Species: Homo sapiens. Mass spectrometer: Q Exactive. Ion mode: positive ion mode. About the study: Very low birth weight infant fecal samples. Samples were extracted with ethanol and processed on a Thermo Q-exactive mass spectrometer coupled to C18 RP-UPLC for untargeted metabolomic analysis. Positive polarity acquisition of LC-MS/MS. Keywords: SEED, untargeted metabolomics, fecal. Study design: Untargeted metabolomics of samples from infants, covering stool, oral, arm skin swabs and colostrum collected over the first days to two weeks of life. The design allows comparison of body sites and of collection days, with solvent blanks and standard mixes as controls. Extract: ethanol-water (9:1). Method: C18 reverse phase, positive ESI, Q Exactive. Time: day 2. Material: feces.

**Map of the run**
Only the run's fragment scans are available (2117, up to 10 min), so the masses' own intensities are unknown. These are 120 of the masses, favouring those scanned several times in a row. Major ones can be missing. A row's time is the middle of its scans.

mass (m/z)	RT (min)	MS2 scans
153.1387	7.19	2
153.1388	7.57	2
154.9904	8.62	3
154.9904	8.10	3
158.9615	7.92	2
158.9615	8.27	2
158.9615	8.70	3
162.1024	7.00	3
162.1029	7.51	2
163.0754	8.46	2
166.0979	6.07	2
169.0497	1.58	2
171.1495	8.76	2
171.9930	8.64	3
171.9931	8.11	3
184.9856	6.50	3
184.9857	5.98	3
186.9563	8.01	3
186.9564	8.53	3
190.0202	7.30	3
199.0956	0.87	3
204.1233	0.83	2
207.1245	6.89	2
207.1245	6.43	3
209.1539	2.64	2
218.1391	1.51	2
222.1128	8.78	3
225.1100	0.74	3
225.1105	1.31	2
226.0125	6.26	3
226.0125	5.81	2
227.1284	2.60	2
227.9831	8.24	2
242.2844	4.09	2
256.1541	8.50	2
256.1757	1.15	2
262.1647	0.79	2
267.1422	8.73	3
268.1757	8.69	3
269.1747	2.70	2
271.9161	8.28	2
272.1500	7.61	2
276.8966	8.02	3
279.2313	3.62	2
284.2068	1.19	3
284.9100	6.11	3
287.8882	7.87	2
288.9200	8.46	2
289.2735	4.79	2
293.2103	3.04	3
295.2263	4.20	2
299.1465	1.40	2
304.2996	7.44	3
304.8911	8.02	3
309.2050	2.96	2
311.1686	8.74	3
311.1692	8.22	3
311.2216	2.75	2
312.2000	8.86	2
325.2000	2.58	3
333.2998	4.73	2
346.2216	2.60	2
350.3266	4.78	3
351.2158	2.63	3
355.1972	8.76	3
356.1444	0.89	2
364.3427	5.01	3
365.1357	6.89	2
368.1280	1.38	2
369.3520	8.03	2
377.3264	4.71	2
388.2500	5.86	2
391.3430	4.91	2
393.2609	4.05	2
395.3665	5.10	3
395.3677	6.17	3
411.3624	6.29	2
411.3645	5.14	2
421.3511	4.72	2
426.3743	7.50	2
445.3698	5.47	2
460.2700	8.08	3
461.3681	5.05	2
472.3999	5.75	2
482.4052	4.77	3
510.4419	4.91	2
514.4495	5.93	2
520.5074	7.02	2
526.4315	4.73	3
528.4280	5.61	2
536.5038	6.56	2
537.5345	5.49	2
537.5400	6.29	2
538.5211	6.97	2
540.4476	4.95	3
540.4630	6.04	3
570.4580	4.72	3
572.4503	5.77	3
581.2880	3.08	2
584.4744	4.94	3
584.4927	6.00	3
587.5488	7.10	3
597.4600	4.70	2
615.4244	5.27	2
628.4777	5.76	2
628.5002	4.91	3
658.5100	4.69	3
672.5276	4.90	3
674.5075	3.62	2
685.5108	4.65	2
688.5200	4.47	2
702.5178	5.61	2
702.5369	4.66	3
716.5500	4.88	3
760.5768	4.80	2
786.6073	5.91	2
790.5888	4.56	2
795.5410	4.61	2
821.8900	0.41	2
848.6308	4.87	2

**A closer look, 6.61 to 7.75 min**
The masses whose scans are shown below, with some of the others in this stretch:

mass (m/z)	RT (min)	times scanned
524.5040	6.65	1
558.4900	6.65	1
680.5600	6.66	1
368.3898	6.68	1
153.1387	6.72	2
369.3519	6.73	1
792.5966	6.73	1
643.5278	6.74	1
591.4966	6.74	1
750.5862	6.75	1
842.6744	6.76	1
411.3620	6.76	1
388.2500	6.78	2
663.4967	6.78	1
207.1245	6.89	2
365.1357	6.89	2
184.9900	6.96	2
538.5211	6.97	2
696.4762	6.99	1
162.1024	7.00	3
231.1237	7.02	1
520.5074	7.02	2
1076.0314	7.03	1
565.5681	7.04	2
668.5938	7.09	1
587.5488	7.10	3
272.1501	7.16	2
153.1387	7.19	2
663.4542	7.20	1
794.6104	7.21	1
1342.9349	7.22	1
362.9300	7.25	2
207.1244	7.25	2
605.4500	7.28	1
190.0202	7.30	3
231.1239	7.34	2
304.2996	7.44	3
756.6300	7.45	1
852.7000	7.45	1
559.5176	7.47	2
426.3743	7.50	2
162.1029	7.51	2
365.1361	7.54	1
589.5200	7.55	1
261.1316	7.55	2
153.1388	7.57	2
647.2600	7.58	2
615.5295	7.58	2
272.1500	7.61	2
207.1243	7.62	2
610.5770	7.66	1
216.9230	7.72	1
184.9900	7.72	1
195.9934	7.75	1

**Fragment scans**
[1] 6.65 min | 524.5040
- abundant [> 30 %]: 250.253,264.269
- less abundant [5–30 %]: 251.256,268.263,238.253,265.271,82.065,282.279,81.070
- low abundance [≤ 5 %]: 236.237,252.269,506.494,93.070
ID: Lipid: Cer 33:1;O2 (C33H65NO3, [M+H]+).

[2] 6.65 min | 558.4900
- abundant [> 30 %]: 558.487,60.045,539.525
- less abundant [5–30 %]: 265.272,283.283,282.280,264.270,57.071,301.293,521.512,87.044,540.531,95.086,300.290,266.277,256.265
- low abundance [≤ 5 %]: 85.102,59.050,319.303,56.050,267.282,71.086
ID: Probably Cer 34:2;O2, C34H65NO3, as [M+Na]+. Another ion of the same compound would help confirm this. (p = 0.85)

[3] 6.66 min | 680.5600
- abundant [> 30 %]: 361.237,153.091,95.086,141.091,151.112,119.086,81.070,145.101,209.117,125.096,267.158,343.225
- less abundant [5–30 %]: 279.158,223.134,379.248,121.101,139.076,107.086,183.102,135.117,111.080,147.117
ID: Candidate ion formulas, none certain: C37H79NO7P+ 0.56; C44H74NO4+ 0.35. If right, neutral C37H78NO7P, [M+H]+. Under C37H79NO7P+: fragment formulas: 153.091 C9H13O2+, 151.112 C10H15O+, 141.091 C8H13O2+, 119.086 C9H11+, 95.086 C7H11+, 81.070 C6H9+.

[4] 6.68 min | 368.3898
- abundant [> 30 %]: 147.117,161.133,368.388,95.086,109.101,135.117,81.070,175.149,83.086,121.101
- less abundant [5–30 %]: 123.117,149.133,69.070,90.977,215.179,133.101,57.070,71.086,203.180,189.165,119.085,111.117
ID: Fragments with one fitting formula: 161.133 C12H17+, 147.117 C11H15+, 135.117 C10H15+, 109.101 C8H13+, 95.086 C7H11+. Candidate ion formulas, none certain: C24H50NO+ 0.71. If right, neutral C24H49NO, [M+H]+.

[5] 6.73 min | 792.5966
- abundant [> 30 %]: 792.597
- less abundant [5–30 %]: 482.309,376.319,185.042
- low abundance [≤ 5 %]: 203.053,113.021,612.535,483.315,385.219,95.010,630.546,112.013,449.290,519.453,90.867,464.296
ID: Peaks explained: 203.053 C6H12NaO6+, 185.042 C6H10NaO5+. Ion C44H83NNaO9+, likely [M+Na]+ of C44H83NO9; structure open. (p = 0.92) Likely class: Sphingolipids.

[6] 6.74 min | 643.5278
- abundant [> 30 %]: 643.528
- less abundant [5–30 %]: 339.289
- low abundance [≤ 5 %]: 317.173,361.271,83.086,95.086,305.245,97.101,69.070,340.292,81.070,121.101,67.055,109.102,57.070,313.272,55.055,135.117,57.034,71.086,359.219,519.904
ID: Assigned product ions: 361.271 C21H38NaO3+, 83.086 C6H11+. Level 3: C39H72O5 | [M+Na]+ | DG 18:1_18:1 or isomer.

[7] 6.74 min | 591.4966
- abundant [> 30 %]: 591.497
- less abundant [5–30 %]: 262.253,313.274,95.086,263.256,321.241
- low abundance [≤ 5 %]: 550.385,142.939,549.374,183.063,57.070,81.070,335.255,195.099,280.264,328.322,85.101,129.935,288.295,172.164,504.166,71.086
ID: The ion is C35H68NaO5+. Another ion of the same compound would help confirm this.

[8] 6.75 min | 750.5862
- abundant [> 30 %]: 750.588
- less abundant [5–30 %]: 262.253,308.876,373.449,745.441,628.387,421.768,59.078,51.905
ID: Probably HexCer 38:4;O2, C44H79NO8, as [M+H]+.

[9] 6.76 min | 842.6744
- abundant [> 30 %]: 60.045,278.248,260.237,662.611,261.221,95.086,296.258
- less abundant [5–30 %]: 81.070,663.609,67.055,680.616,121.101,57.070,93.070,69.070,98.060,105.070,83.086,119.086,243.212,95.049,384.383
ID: Precursor loses C6H12O6 to 662.611. Fragments with one fitting formula: 121.101 C9H13+, 95.086 C7H11+, 81.070 C6H9+, 67.055 C5H7+, 60.045 C2H6NO+.

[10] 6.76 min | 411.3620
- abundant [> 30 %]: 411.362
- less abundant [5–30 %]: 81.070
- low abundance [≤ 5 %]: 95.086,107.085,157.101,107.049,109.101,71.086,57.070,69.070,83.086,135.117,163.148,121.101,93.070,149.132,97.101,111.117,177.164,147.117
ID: Ion C29H47O+, likely [M+H]+ of C29H46O; structure open. (p = 0.81). Likely class: Steroids and steroid derivatives.
Possible structures (probability):
- Stigmasta-3,5-dien-7-one, CCC(CCC(C)C1CCC2C3C(=O)C=C4C=CCCC4(C)C3CCC12C)C(C)C as [M+H]+: 0.32
- CCC(CCC(C)C1CCC2C3C(=O)C=C4CC(O)CCC4(C)C3CCC12C)C(C)C as [M+H-H2O]+: 0.06
- Stigmasta-4,6-dien-3-one, CCC(CCC(C)C1CCC2C3C=CC4=CC(=O)CCC4(C)C3CCC12C)C(C)C as [M+H]+: 0.04
- none of these: 0.58

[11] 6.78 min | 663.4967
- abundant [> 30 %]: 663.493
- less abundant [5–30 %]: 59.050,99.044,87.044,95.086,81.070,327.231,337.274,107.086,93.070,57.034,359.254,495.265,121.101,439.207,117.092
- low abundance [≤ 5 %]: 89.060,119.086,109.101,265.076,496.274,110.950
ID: Fragments with one fitting formula: 107.086 C8H11+, 95.086 C7H11+, 87.044 C4H7O2+, 81.070 C6H9+, 59.050 C3H7O+. Candidate ion formulas, none certain: C43H67O5+ 0.16; C38H67N2O7+ 0.09.

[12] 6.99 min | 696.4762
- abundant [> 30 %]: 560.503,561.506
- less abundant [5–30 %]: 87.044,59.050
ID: Fragments with one fitting formula: 87.044 C4H7O2+, 59.050 C3H7O+. Candidate ion formulas, none certain: C42H67NO5P+ 0.11.

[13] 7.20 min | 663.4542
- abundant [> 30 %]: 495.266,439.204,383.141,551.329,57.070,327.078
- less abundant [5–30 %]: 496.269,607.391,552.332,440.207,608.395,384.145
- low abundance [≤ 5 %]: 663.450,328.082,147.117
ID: Peaks explained: 495.266 C30H40O4P+, 439.204 C26H32O4P+, 383.141 C22H24O4P+. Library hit: Tris(2,4-di-tert-butylphenyl)phosphate; C42H63O4P; [M+H]+; CC(C)(C)c1ccc(OP(=O)(Oc2ccc(C(C)(C)C)cc2C(C)(C)C)Oc2ccc(C(C)(C)C)cc2C(C)(C)C)c(C(C)(C)C)c1. Compound class: Organic acids and derivatives > Organic phosphoric acids and derivatives.

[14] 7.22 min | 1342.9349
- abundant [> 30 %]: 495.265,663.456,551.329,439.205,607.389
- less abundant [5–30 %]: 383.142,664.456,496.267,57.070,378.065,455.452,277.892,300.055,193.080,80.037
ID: Comes out with scan 13, and the two masses fit one molecule, C42H63O4P, as [M+H]+ there and [2M+NH4]+ here. That would make the ion C84H130NO8P2+.

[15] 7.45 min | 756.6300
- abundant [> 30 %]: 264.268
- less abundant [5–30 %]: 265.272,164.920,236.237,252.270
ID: Assigned product ions: 264.268 C18H34N+, 252.270 C17H34N+, 236.237 C16H30N+. Ion C44H86NO8+, likely [M+H]+ of C44H85NO8; structure open. (p = 0.96) Likely class: Sphingolipids.

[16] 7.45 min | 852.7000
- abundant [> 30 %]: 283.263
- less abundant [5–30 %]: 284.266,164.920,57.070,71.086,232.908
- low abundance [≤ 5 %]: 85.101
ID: Fragments with one fitting formula: 71.086 C5H11+, 57.070 C4H9+.

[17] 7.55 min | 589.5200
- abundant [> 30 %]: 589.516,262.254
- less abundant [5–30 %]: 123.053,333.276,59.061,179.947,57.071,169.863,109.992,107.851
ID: Fragments with one fitting formula: 59.061 C2H7N2+, 57.071 C4H9+.

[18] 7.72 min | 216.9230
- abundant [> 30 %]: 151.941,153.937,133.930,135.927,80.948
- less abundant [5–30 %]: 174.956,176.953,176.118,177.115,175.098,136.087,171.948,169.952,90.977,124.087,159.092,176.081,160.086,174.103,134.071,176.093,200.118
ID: Likely inorganic or metal-containing ion. (p = 0.80)

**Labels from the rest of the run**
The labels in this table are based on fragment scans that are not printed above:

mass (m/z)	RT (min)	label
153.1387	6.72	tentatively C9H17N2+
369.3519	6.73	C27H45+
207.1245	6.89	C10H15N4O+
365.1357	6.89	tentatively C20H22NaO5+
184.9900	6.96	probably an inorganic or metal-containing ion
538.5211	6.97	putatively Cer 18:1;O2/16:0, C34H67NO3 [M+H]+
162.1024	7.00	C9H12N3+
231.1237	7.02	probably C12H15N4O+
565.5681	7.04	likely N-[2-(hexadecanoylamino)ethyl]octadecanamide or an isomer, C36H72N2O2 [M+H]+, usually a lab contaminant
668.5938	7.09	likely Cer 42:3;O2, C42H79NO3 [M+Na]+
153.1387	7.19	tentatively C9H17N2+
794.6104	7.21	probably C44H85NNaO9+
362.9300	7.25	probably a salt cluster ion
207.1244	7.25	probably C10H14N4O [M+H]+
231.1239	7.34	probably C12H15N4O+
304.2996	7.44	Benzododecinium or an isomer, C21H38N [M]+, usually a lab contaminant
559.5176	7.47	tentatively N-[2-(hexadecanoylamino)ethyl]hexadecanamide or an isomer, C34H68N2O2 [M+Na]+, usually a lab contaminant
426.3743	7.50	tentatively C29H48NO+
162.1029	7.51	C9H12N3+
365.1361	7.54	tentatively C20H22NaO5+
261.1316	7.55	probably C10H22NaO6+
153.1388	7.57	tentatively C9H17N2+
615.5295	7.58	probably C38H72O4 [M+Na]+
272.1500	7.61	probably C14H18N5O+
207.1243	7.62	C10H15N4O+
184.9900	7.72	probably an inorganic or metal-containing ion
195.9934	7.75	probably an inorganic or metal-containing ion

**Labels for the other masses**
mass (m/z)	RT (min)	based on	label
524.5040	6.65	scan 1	Cer 33:1;O2, C33H65NO3 [M+H]+
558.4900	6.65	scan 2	likely Cer 34:2;O2, C34H65NO3 [M+Na]+
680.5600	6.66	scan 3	unknown
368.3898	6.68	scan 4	unknown
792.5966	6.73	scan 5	probably C44H83NO9 [M+Na]+
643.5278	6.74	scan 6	tentatively DG 18:1_18:1 or an isomer, C39H72O5 [M+Na]+
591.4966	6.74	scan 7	probably C35H68NaO5+
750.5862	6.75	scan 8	likely HexCer 38:4;O2, C44H79NO8 [M+H]+
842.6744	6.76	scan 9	unknown
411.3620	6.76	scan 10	probably C29H46O [M+H]+
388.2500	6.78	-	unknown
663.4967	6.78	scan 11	unknown
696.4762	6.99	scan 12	unknown
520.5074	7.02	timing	probably [M+H-H2O]+ of the molecule that gives 538.5211 (putatively Cer 18:1;O2/16:0)
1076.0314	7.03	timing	probably [2M+H]+ of the molecule that gives 538.5211 (putatively Cer 18:1;O2/16:0)
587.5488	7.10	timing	probably [M+Na]+ of the molecule that gives 565.5681 (likely N-[2-(hexadecanoylamino)ethyl]octadecanamide or an isomer), usually a lab contaminant
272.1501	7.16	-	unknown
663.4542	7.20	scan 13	putatively Tris(2,4-di-tert-butylphenyl)phosphate, C42H63O4P [M+H]+, usually a lab contaminant
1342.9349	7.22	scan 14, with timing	probably [2M+NH4]+ of the molecule that gives 663.4542 (putatively Tris(2,4-di-tert-butylphenyl)phosphate), usually a lab contaminant
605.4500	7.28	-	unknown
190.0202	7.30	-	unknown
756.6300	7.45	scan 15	probably C44H85NO8 [M+H]+
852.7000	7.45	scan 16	unknown
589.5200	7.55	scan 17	unknown
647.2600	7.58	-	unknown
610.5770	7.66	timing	probably [M+NH4]+ of the molecule that gives 615.5295 (C38H72O4)
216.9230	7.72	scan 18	probably an inorganic or metal-containing ion

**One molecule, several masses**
- At 6.97 min, 3 masses probably come from one molecule, putatively Cer 18:1;O2/16:0 (C34H67NO3): 538.5211 [M+H]+, 520.5074 [M+H-H2O]+ and 1076.0314 [2M+H]+.
- At 7.04 min, 2 masses probably come from one molecule, likely N-[2-(hexadecanoylamino)ethyl]octadecanamide or an isomer (C36H72N2O2), usually a lab contaminant: 565.5681 [M+H]+ and 587.5488 [M+Na]+.
- At 7.20 min, 2 masses probably come from one molecule, putatively Tris(2,4-di-tert-butylphenyl)phosphate (C42H63O4P), usually a lab contaminant: 663.4542 [M+H]+ and 1342.9349 [2M+NH4]+.
- At 7.58 min, 2 masses probably come from one molecule, C38H72O4: 615.5295 [M+Na]+ and 610.5770 [M+NH4]+.